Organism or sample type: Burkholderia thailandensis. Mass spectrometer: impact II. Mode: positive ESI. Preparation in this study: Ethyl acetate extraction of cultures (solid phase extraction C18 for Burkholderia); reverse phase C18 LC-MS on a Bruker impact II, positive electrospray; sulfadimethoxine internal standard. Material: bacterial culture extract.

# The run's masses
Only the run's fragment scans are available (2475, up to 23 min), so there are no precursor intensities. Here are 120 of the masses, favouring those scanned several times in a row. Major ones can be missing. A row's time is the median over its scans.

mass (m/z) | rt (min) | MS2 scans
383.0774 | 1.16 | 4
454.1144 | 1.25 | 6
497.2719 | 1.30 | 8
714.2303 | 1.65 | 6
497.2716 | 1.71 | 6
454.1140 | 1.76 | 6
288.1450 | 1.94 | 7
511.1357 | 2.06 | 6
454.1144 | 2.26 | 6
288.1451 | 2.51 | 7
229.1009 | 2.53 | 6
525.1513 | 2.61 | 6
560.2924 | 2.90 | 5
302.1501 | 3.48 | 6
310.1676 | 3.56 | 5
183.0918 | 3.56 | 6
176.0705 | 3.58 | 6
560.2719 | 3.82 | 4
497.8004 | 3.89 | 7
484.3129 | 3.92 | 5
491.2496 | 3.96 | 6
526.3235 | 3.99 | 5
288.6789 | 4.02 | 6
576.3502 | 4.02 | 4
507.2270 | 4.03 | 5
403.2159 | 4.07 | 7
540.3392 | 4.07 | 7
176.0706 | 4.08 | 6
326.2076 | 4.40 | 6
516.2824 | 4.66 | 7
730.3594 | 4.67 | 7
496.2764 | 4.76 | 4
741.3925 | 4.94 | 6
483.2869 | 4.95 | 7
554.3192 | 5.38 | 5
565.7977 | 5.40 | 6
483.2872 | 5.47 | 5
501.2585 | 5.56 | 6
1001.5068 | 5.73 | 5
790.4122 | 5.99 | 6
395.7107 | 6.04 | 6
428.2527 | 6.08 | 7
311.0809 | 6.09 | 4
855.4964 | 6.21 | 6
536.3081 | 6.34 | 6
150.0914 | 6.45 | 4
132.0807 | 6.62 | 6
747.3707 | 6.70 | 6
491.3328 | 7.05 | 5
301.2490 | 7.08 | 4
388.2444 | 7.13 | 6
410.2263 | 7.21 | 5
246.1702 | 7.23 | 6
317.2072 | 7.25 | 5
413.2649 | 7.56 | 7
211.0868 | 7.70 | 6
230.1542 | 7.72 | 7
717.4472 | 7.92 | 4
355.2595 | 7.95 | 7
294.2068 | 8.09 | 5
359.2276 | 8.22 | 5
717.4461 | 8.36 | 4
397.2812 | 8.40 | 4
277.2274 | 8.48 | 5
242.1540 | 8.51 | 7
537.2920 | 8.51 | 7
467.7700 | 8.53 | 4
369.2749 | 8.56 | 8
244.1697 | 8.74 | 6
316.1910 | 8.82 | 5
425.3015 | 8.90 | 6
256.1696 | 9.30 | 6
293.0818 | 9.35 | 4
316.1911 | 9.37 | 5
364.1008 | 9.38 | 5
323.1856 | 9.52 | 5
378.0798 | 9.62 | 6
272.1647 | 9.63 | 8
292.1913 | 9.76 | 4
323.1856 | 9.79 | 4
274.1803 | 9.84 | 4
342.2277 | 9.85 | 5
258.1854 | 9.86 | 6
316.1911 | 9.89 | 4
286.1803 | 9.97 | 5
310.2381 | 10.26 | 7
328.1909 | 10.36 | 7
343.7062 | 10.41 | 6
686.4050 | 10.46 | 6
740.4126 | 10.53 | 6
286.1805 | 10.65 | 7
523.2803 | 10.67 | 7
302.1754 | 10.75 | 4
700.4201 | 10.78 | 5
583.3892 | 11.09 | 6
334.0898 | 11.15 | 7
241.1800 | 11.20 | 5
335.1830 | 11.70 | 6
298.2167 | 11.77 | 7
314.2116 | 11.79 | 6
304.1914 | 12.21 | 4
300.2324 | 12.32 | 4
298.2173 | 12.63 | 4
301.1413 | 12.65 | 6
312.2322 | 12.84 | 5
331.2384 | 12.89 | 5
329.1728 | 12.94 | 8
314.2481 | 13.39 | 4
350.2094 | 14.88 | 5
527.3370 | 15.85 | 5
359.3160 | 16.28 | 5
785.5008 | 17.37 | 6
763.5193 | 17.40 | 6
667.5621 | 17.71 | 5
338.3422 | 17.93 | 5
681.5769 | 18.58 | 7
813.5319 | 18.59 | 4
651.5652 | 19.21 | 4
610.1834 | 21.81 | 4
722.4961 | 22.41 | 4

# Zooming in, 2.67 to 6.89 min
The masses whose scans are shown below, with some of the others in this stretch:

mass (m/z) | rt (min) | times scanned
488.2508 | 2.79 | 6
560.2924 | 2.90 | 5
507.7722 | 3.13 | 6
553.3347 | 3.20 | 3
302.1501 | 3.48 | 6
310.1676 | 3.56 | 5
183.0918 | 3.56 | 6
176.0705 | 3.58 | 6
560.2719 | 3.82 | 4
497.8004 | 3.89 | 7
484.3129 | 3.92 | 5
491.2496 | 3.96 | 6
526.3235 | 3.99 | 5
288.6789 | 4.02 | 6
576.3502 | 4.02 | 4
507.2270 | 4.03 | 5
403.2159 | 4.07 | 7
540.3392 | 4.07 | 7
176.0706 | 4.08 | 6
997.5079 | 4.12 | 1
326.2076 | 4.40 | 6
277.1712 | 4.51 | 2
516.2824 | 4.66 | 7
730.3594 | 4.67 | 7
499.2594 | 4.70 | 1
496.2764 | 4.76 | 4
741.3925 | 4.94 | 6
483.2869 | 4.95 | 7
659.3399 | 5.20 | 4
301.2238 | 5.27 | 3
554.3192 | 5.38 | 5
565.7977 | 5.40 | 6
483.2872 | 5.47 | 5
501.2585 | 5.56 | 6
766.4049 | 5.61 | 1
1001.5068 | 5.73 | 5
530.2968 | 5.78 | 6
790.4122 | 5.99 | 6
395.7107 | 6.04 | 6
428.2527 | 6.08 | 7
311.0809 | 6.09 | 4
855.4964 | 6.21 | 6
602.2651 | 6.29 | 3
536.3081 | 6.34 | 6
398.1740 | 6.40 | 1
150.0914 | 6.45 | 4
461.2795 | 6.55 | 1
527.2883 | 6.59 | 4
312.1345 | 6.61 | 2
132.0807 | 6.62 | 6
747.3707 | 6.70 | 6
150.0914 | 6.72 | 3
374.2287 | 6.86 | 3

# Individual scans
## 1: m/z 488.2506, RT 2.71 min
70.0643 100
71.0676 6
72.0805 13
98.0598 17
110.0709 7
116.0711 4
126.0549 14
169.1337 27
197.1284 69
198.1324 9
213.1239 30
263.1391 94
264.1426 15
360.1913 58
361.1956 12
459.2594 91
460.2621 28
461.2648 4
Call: Best ion formula, uncertain: C24H34N5O6+.
Peak formulas, by exact mass: m/z 360.1913 C19H26N3O4+; m/z 263.1391 C14H19N2O3+; m/z 213.1239 C10H17N2O3+; m/z 197.1284 C10H17N2O2+; m/z 169.1337 C9H17N2O+; m/z 126.0549 C6H8NO2+; m/z 116.0711 C5H10NO2+; m/z 110.0709 C5H8N3+; m/z 98.0598 C5H8NO+; m/z 72.0805 C4H10N+; m/z 70.0643 C4H8N+

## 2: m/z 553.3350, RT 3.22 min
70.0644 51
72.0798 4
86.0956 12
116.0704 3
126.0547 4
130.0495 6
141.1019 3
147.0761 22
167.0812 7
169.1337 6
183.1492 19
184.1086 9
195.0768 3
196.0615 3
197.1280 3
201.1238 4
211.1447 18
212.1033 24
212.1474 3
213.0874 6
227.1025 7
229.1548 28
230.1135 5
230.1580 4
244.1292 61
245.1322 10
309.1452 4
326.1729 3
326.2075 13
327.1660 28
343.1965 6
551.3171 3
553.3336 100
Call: Likely formula C26H44N6O7 ([M+H]+, ion C26H45N6O7+). A better scan would help confirm this.
Peak formulas, by exact mass: m/z 553.3336 C26H45N6O7+ precursor; m/z 343.1965 C15H27N4O5+; m/z 327.1660 C14H23N4O5+; m/z 326.2075 C16H28N3O4+; m/z 309.1452 C15H21N2O5+; m/z 244.1292 C10H18N3O4+; m/z 230.1135 C9H16N3O4+; m/z 229.1548 C11H21N2O3+; m/z 227.1025 C10H15N2O4+; m/z 212.1033 C9H14N3O3+; m/z 211.1447 C11H19N2O2+; m/z 201.1238 C9H17N2O3+; m/z 197.1280 C10H17N2O2+; m/z 196.0615 C10H6N5+; m/z 195.0768 C9H11N2O3+; m/z 184.1086 C8H14N3O2+; m/z 183.1492 C10H19N2O+; m/z 169.1337 C9H17N2O+; m/z 167.0812 C8H11N2O2+; m/z 147.0761 C5H11N2O3+; m/z 141.1019 C7H13N2O+; m/z 130.0495 C5H8NO3+; m/z 126.0547 C6H8NO2+; m/z 116.0704 C5H10NO2+; m/z 86.0956 C5H12N+; m/z 70.0644 C4H8N+
Ranked candidates for C26H44N6O7 [M+H]+: CC(C)CC(N)C(=O)N1CCCC1C(=O)NC(C(=O)N1CCCC1C(=O)NC(CCC(N)=O)C(=O)O)C(C)C: 0.48; none of these: 0.52

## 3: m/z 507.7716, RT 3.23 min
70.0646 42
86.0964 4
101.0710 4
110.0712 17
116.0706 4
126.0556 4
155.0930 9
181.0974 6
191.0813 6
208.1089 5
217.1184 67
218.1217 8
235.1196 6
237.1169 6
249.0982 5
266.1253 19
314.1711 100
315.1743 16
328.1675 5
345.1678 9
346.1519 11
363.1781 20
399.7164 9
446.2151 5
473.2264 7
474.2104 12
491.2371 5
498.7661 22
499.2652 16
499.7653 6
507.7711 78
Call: Small ions: 155.0930 C6H11N4O+, 110.0712 C5H8N3+, 70.0646 C4H8N+.

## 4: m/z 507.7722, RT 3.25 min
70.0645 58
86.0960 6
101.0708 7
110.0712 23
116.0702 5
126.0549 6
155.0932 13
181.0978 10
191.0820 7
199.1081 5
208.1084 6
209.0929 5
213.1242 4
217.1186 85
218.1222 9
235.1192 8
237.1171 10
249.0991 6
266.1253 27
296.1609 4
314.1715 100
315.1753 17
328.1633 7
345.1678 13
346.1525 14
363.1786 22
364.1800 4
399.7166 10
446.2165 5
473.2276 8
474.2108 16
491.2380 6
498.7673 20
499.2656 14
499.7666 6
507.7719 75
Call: Small ions: 155.0932 C6H11N4O+, 126.0549 C6H8NO2+, 110.0712 C5H8N3+, 101.0708 C4H9N2O+, 86.0960 C5H12N+.

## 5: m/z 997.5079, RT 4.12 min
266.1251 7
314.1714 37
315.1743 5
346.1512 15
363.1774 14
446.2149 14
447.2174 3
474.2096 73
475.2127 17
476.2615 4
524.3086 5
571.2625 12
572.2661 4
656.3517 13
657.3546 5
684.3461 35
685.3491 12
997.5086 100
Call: Likely formula C46H68N12O13 ([M+H]+, ion C46H69N12O13+).
Peak formulas, by exact mass: m/z 997.5086 C46H69N12O13+ precursor; m/z 266.1251 C11H16N5O3+
Ranked candidates for C46H68N12O13 [M+H]+: CC(C)CC(NC(=O)C1CCCN1C(=O)C(CCC(N)=O)NC(=O)C(Cc1cnc[nH]1)NC(=O)C1CCCN1C(=O)C1CCC(=O)N1)C(=O)N1CCCC1C(=O)N1CCCC1C(=O)NC(C(=O)O)C(C)O (in silico): 0.08; CCC(C)C(NC(=O)C1CCCN1C(=O)C(CCC(N)=O)NC(=O)C(Cc1cnc[nH]1)NC(=O)C1CCCN1C(=O)C1CCC(=O)N1)C(=O)N1CCCC1C(=O)N1CCCC1C(=O)NC(C(=O)O)C(C)O (in silico): 0.03; none of these: 0.89

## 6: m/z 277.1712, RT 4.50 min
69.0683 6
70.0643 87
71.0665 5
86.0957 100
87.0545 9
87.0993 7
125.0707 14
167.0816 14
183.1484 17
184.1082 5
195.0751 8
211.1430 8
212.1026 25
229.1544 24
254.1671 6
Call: Unknown.

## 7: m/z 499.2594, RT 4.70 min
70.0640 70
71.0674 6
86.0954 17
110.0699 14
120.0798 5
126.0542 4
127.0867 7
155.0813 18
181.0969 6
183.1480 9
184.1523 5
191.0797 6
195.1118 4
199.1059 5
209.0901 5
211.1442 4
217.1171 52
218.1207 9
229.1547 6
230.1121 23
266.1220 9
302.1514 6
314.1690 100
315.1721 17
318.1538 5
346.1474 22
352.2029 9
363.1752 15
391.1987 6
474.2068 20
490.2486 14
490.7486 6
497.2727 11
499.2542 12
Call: Small ions: 155.0813 C7H11N2O2+, 127.0867 C6H11N2O+.

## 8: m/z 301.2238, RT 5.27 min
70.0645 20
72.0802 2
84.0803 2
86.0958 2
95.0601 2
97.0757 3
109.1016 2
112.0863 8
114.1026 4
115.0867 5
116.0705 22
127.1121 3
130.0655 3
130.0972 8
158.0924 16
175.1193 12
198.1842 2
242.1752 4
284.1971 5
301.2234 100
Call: [M+H]+ of C14H28N4O3; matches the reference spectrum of CCCCCCCC(=O)NC(CCCN=C(N)N)C(=O)O.
Peak formulas, by exact mass: m/z 301.2234 C14H29N4O3+ precursor; m/z 284.1971 C14H26N3O3+ (NH3 lost); m/z 242.1752 C13H24NO3+ from *CCCC(NC(=O)CCCCCCC)C(=O)O; m/z 175.1193 C6H15N4O2+ from *NC(CCCN=C(N)N)C(=O)O; m/z 158.0924 C6H12N3O2+ from *C(CCCN=C(N)N)C(=O)O; m/z 130.0972 C5H12N3O+; m/z 127.1121 C8H15O+ from *C(=O)CCCCCCC; m/z 116.0705 C5H10NO2+; m/z 115.0867 C5H11N2O+; m/z 114.1026 C5H12N3+; m/z 112.0863 C5H10N3+; m/z 109.1016 C8H13+; m/z 97.0757 C5H9N2+; m/z 95.0601 C5H7N2+; m/z 72.0802 C4H10N+; m/z 70.0645 C4H8N+

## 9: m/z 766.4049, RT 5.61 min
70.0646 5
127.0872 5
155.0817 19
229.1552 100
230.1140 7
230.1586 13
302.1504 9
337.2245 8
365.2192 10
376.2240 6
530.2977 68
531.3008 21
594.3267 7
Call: Small ions: 155.0817 C7H11N2O2+, 70.0646 C4H8N+.

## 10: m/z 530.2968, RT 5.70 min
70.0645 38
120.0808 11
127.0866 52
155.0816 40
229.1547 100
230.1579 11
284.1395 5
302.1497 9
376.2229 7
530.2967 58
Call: Likely formula C27H39N5O6 ([M+H]+, ion C27H40N5O6+). Class: Polypeptides.
Peak formulas, by exact mass: m/z 530.2967 C27H40N5O6+ precursor; m/z 376.2229 C20H30N3O4+; m/z 302.1497 C16H20N3O3+; m/z 284.1395 C16H18N3O2+; m/z 229.1547 C11H21N2O3+; m/z 155.0816 C7H11N2O2+; m/z 127.0866 C6H11N2O+; m/z 120.0808 C8H10N+; m/z 70.0645 C4H8N+
Ranked candidates for C27H39N5O6 [M+H]+: CCC(C)C(NC(=O)C1CCCN1C(=O)C(Cc1ccccc1)NC(=O)C1CCCN1C(=O)CN)C(=O)O: 0.49; CC(C)CC(NC(=O)C1CCCN1C(=O)C(Cc1ccccc1)NC(=O)C1CCCN1C(=O)CN)C(=O)O: 0.21; none of these: 0.30

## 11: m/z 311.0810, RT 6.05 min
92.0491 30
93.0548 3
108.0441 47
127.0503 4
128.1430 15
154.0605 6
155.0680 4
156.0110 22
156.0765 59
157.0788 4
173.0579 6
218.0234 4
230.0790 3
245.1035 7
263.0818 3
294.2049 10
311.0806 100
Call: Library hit: Sulfadimethoxine; C12H14N4O4S; [M+H]+; COc1cc(NS(=O)(=O)c2ccc(N)cc2)nc(OC)n1. The isomer Sulfadoxine (COc1ncnc(NS(=O)(=O)c2ccc(N)cc2)c1OC) fits about as well. Compound class: Benzenoids > Benzene and substituted derivatives.
Peak formulas, by exact mass: m/z 311.0806 C12H15N4O4S+ precursor; m/z 245.1035 C12H13N4O2+ (H2O2S lost); m/z 218.0234 C6H8N3O4S+ (C6H7N lost); m/z 173.0579 C9H7N3O+•; m/z 156.0765 C6H10N3O2+; m/z 156.0110 C6H6NO2S+; m/z 154.0605 C6H8N3O2+; m/z 127.0503 C5H7N2O2+; m/z 108.0441 C6H6NO+; m/z 92.0491 C6H6N+

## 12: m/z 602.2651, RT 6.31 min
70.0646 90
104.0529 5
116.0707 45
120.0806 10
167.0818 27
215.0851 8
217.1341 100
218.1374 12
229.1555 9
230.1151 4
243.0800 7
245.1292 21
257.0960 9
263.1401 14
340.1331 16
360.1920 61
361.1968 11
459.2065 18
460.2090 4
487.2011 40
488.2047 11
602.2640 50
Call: Likely formula C29H39N5O7S ([M+H]+, ion C29H40N5O7S+). Class: Polypeptides.
Peak formulas, by exact mass: m/z 602.2640 C29H40N5O7S+ precursor; m/z 487.2011 C24H31N4O5S+; m/z 459.2065 C23H31N4O4S+; m/z 340.1331 C15H22N3O4S+; m/z 245.1292 C14H17N2O2+; m/z 229.1555 C11H21N2O3+; m/z 217.1341 C13H17N2O+; m/z 167.0818 C8H11N2O2+; m/z 120.0806 C8H10N+; m/z 116.0707 C5H10NO2+; m/z 104.0529 C4H10NS+; m/z 70.0646 C4H8N+
Ranked candidates for C29H39N5O7S [M+H]+: CSCCC(NC(=O)C1CCC(=O)N1)C(=O)N1CCCC1C(=O)NC(Cc1ccccc1)C(=O)N1CCCC1C(=O)O (in silico): 0.17; none of these: 0.83

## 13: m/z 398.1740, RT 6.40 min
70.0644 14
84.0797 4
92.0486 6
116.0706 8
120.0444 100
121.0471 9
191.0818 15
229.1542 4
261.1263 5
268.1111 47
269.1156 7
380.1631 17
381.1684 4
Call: Likely formula C18H27N3O5S ([M+H]+, ion C18H28N3O5S+).
Peak formulas, by exact mass: m/z 380.1631 C18H26N3O4S+ (H2O lost); m/z 268.1111 C12H18N3O2S+; m/z 261.1263 C11H21N2O3S+; m/z 229.1542 C11H21N2O3+; m/z 191.0818 C10H11N2O2+; m/z 120.0444 C7H6NO+; m/z 116.0706 C5H10NO2+; m/z 92.0486 C6H6N+; m/z 70.0644 C4H8N+
Ranked candidates for C18H27N3O5S [M+H]+: CC(C)(CO)C(O)C(=O)NCCC(=O)NCCSC(=O)c1ccccc1N (in silico): 0.13; CC(C)(CO)C(O)C(=O)NCCC(=O)NCCSC(=O)c1ccc(N)cc1 (in silico): 0.03; none of these: 0.84

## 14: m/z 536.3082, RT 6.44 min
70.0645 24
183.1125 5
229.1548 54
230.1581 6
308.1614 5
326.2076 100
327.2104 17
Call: Likely formula C26H41N5O7 ([M+H]+, ion C26H42N5O7+). Class: Polypeptides.
Peak formulas, by exact mass: m/z 326.2076 C16H28N3O4+; m/z 308.1614 C15H22N3O4+; m/z 229.1548 C11H21N2O3+; m/z 183.1125 C9H15N2O2+; m/z 70.0645 C4H8N+
Ranked candidates for C26H41N5O7 [M+H]+: CC(C)CC(NC(=O)C1CCCN1C(=O)C1CCCN1C(=O)C(NC(=O)C1CCC(=O)N1)C(C)C)C(=O)O (in silico): 0.08; CCC(C)C(NC(=O)C1CCCN1C(=O)C1CCCN1C(=O)C(NC(=O)C1CCC(=O)N1)C(C)C)C(=O)O (in silico): 0.05; none of these: 0.87

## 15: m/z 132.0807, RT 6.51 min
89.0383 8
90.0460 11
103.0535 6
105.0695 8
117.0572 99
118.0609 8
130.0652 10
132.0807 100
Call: Ion formula C9H10N+; adduct and structure open.
Peak formulas, by exact mass: m/z 132.0807 C9H10N+ precursor; m/z 117.0572 C8H7N+•; m/z 105.0695 C8H9+ (HCN lost); m/z 103.0535 C8H7+ (CH3N lost); m/z 90.0460 C7H6+•; m/z 89.0383 C7H5+ (C2H5N lost)

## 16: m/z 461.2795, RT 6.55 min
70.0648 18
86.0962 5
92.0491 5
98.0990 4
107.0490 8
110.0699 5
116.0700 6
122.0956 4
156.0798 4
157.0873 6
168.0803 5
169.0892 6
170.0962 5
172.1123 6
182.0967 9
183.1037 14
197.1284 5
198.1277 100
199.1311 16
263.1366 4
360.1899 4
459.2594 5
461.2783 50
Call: Small ions: 172.1123 C12H14N+, 170.0962 C12H12N+, 107.0490 C7H7O+, 92.0491 C6H6N+, 70.0648 C4H8N+.

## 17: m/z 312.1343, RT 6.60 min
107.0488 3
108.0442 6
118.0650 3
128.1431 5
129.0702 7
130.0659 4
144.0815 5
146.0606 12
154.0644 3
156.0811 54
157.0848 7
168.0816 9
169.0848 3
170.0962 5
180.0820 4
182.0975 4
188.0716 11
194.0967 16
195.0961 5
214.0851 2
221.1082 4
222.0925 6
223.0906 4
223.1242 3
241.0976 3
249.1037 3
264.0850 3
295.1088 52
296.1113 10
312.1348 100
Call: Ion formula C17H18N3O3+; adduct and structure open.
Peak formulas, by exact mass: m/z 312.1348 C17H18N3O3+ precursor; m/z 295.1088 C17H15N2O3+ (NH3 lost); m/z 241.0976 C14H13N2O2+ (C3H5NO lost); m/z 221.1082 C15H13N2+ (C2H5NO3 lost); m/z 194.0967 C14H12N+; m/z 170.0962 C12H12N+; m/z 168.0816 C12H10N+; m/z 156.0811 C11H10N+; m/z 154.0644 C11H8N+; m/z 146.0606 C9H8NO+; m/z 144.0815 C10H10N+; m/z 130.0659 C9H8N+; m/z 129.0702 C10H9+; m/z 118.0650 C8H8N+; m/z 108.0442 C6H6NO+; m/z 107.0488 C7H7O+

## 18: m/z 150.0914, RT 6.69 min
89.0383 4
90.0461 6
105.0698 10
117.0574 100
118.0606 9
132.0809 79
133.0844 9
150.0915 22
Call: Likely formula C9H11NO ([M+H]+, ion C9H12NO+).
Peak formulas, by exact mass: m/z 150.0915 C9H12NO+ precursor; m/z 132.0809 C9H10N+ (H2O lost); m/z 117.0574 C8H7N+•; m/z 105.0698 C8H9+ (CH3NO lost); m/z 89.0383 C7H5+ (C2H7NO lost)
Ranked candidates for C9H11NO [M+H]+: Cathinone, CC(N)C(=O)c1ccccc1: 0.37; 2-amino-1-(4-methylphenyl)ethanone, Cc1ccc(C(=O)CN)cc1: 0.05; 2-(methylamino)-1-phenylethanone, CNCC(=O)c1ccccc1: 0.04; none of these: 0.54

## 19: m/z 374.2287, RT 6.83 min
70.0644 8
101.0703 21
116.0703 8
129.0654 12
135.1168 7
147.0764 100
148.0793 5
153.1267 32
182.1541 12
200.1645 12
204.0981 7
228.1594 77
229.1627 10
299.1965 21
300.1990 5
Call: Likely formula C17H31N3O6 ([M+H]+, ion C17H32N3O6+).
Peak formulas, by exact mass: m/z 299.1965 C15H27N2O4+ (C2H5NO2 lost); m/z 228.1594 C12H22NO3+; m/z 204.0981 C7H14N3O4+; m/z 200.1645 C11H22NO2+; m/z 182.1541 C11H20NO+; m/z 153.1267 C10H17O+; m/z 147.0764 C5H11N2O3+; m/z 135.1168 C10H15+; m/z 129.0654 C5H9N2O2+; m/z 116.0703 C5H10NO2+; m/z 101.0703 C4H9N2O+; m/z 70.0644 C4H8N+
Ranked candidates for C17H31N3O6 [M+H]+: CCCCCCCC(O)CC(=O)NCC(=O)NC(C)C(=O)NCC(=O)O (in silico): 0.18; none of these: 0.82

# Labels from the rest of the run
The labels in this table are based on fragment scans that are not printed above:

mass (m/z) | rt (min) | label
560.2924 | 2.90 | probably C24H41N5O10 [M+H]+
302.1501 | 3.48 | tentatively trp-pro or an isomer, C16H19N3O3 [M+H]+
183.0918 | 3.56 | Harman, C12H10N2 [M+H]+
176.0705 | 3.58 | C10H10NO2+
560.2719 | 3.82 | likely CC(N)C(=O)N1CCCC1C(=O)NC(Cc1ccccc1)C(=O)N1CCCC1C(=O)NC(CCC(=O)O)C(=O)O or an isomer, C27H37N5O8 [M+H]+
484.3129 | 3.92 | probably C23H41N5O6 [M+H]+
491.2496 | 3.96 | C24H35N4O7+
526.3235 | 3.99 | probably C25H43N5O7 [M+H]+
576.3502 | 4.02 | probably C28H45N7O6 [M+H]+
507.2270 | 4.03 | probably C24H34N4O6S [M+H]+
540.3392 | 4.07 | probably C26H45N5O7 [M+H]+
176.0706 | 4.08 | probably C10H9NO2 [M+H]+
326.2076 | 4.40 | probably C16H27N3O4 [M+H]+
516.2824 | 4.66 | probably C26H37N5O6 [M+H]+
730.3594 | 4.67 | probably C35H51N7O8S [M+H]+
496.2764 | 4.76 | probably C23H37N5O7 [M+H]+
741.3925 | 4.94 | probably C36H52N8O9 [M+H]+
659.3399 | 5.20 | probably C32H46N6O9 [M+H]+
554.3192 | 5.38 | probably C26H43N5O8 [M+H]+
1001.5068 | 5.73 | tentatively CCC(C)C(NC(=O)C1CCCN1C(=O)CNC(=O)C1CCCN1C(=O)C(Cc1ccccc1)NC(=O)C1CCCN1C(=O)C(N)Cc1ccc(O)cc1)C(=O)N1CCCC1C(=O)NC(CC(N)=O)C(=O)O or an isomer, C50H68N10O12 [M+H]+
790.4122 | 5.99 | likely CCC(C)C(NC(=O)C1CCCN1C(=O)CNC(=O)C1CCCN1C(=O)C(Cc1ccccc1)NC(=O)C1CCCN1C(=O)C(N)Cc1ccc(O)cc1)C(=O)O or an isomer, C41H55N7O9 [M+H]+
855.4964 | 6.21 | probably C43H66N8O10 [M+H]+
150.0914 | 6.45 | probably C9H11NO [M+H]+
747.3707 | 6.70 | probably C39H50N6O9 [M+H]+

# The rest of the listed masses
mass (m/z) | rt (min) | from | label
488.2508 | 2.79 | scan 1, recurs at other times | tentatively C24H34N5O6+ (perhaps background, or a peak's tail)
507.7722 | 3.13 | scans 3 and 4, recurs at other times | unknown (perhaps background, or a peak's tail)
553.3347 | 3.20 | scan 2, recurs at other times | probably C26H44N6O7 [M+H]+ (perhaps background, or a peak's tail)
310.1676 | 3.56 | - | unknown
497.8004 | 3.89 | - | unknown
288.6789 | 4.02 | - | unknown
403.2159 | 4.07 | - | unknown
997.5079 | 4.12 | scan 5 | probably C46H68N12O13 [M+H]+
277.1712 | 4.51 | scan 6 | unknown
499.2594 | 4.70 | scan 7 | unknown
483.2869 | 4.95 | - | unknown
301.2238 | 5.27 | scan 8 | putatively CCCCCCCC(=O)NC(CCCN=C(N)N)C(=O)O, C14H28N4O3 [M+H]+
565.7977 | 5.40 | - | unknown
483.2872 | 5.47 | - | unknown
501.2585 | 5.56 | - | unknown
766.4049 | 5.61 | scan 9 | unknown
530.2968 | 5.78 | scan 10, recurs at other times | probably C27H39N5O6 [M+H]+ (perhaps background, or a peak's tail)
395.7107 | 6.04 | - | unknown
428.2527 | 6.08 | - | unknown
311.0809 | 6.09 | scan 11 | putatively Sulfadimethoxine or an isomer, C12H14N4O4S [M+H]+, often an added standard
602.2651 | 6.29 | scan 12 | probably C29H39N5O7S [M+H]+
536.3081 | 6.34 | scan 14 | probably C26H41N5O7 [M+H]+
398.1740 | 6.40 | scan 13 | probably C18H27N3O5S [M+H]+
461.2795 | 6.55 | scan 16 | unknown
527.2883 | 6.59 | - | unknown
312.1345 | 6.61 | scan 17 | C17H18N3O3+
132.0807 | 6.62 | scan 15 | C9H10N+
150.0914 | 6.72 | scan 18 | probably C9H11NO [M+H]+
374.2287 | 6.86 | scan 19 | probably C17H31N3O6 [M+H]+